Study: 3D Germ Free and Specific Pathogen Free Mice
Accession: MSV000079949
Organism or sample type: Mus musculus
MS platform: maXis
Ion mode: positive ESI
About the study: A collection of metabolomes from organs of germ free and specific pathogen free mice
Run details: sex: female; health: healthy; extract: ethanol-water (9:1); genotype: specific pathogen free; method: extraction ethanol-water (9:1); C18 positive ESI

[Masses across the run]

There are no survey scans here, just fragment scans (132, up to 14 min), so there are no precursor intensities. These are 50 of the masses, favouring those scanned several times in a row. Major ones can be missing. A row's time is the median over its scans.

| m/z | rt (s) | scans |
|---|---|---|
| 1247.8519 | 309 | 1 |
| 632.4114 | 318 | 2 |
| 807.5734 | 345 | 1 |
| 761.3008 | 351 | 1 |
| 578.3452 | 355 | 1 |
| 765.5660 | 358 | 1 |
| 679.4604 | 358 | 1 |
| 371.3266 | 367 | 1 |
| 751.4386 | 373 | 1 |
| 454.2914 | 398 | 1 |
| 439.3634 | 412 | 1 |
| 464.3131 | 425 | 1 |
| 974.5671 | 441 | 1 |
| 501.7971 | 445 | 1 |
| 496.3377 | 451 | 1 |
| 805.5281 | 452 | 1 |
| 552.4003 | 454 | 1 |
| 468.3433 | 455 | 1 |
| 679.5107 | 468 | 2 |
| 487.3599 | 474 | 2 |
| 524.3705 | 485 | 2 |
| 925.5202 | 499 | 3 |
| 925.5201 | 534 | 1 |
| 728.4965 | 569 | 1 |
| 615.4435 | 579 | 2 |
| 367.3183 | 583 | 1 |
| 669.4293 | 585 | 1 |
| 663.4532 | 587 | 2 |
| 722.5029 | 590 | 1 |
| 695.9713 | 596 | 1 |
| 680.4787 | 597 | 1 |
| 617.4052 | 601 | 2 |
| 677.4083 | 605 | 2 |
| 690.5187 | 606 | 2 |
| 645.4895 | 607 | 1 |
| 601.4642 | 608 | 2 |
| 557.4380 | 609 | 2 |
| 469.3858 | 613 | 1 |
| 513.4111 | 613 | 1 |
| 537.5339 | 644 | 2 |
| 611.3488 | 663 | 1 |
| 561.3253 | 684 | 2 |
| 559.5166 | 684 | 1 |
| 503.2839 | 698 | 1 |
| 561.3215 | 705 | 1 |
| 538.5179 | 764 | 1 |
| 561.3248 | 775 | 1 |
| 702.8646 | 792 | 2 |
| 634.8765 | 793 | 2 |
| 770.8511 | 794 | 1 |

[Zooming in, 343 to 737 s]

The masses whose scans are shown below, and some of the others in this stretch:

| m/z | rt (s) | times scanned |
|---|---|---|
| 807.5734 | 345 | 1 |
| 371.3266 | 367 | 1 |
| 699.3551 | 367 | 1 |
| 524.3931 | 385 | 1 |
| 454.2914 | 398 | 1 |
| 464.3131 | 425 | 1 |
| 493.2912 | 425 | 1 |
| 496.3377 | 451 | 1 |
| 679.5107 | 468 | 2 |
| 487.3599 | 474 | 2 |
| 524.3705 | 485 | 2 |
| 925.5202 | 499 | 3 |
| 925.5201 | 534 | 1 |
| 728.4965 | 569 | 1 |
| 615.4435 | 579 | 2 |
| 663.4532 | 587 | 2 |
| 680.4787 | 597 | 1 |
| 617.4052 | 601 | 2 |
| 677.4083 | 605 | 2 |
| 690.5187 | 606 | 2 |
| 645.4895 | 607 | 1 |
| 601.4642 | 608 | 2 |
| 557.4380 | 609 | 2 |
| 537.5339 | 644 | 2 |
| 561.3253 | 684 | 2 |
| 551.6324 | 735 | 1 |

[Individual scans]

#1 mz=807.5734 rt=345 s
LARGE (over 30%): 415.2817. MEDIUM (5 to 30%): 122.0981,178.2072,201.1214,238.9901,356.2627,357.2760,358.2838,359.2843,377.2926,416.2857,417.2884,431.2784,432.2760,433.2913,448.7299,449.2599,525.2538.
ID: Composition C48H80NaO8+; not identified further.
Peak formulas, by exact mass:
- 357.2760 C22H38NaO2+

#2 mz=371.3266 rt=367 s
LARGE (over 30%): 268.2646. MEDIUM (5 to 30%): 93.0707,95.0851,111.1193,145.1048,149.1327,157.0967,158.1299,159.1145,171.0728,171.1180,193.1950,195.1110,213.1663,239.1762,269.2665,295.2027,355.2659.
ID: Composition C21H43N2O3+; not identified further.
Peak formulas, by exact mass:
- 93.0707 C7H9+
- 95.0851 C7H11+
- 149.1327 C11H17+
- 157.0967 C7H13N2O2+
- 193.1950 C14H25+ loss of C7H18N2O3
- 268.2646 C17H34NO+ loss of C4H9NO2

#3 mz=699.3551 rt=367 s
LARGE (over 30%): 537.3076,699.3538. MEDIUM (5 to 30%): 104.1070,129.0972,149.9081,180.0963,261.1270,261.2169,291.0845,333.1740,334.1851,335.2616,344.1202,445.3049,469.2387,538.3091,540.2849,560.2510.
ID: By mass alone: 104.1070 C5H14NO+. Often a marker: 104.1070 (choline); isomers are possible.

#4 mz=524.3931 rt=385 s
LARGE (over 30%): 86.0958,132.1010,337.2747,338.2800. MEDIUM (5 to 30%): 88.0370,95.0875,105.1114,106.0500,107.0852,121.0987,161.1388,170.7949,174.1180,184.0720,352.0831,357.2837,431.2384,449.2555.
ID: Ion formula probably C30H54NO6+.

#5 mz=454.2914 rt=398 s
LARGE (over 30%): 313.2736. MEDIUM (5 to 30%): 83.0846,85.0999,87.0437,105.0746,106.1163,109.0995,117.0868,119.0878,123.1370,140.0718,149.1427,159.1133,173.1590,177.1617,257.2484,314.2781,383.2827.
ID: lysophosphatidylethanolamine; LPE 16:0; C21H44NO7P; [M+H]+.
Peak formulas, by exact mass:
- 83.0846 C6H11+
- 87.0437 C4H7O2+
- 257.2484 C16H33O2+ loss of C5H12NO5P
- 313.2736 C19H37O3+ loss of C2H8NO4P

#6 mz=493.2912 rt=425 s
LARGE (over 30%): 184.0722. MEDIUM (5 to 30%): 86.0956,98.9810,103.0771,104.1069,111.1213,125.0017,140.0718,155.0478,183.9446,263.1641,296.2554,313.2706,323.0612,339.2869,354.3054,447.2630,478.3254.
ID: By mass alone: 104.1069 C5H14NO+, 86.0956 C5H12N+.

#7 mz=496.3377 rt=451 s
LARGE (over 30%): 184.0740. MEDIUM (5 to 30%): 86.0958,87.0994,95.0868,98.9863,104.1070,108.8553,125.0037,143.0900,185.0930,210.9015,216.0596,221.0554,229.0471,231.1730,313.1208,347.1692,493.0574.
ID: LPC 16:0, C24H50NO7P, [M+H]+; lysophosphatidylcholine by its class-specific fragments.
Peak formulas, by exact mass:
- 86.0958 C5H12N+
- 104.1070 C5H14NO+
- 184.0740 C5H15NO4P+
- 185.0930 C6H18O4P+
- 229.0471 C6H14O7P+
- 231.1730 C16H23O+

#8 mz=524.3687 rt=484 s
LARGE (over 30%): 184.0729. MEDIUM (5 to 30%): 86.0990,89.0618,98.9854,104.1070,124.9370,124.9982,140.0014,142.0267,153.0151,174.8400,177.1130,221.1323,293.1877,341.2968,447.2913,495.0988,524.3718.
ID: Fragments are those of a lysophosphatidylcholine. Mass fits LPC 18:0, C26H54NO7P, as [M+H]+.
Peak formulas, by exact mass:
- 104.1070 C5H14NO+
- 142.0267 C2H9NO4P+
- 184.0729 C5H15NO4P+
- 221.1323 C17H17+
- 293.1877 C14H30O4P+
- 524.3718 C26H55NO7P+ (precursor)

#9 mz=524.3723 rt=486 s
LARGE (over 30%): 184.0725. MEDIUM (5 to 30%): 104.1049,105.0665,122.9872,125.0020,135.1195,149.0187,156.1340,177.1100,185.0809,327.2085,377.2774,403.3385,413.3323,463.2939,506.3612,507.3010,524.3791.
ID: Composition C26H55NO7P+; not identified further.
Peak formulas, by exact mass:
- 184.0725 C5H15NO4P+
- 185.0809 C9H13O4+
- 506.3612 C26H53NO6P+ loss of H2O

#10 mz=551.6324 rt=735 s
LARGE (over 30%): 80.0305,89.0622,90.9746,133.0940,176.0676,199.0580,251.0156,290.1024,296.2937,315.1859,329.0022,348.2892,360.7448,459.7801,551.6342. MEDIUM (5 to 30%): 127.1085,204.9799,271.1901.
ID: Ion formula probably C38H80N+. The selected precursor is its M+1 isotope peak.

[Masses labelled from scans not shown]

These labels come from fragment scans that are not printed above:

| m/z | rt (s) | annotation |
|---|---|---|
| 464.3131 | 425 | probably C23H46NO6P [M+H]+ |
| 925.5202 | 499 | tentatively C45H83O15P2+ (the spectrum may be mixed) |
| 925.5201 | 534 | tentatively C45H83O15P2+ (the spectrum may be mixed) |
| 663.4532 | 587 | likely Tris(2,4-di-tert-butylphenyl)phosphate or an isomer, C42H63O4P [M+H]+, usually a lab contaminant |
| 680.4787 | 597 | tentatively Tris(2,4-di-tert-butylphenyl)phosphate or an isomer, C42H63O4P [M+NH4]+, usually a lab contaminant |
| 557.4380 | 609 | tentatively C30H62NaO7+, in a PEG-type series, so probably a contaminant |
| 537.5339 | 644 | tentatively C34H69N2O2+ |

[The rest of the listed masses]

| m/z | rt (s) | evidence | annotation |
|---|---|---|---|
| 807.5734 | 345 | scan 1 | C48H80NaO8+ |
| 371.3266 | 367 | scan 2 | C21H43N2O3+ |
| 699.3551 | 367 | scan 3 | unassigned |
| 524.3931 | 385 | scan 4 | tentatively C30H54NO6+ |
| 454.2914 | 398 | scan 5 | LPE 16:0, C21H44NO7P [M+H]+ |
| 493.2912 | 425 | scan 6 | unassigned |
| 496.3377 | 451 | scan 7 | LPC 16:0, C24H50NO7P [M+H]+ |
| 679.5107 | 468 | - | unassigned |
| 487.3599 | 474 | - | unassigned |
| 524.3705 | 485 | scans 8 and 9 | LPC 18:0, C26H54NO7P [M+H]+ |
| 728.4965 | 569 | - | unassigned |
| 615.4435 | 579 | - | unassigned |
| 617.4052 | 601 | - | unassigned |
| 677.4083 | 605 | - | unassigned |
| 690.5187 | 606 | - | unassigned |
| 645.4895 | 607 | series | likely a PEG-type polymer or detergent, in a series with steps of C2H4O |
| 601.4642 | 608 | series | likely a PEG-type polymer or detergent, in a series with steps of C2H4O |
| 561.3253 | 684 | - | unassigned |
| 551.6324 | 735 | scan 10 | perhaps an isotope peak of C38H80N+ |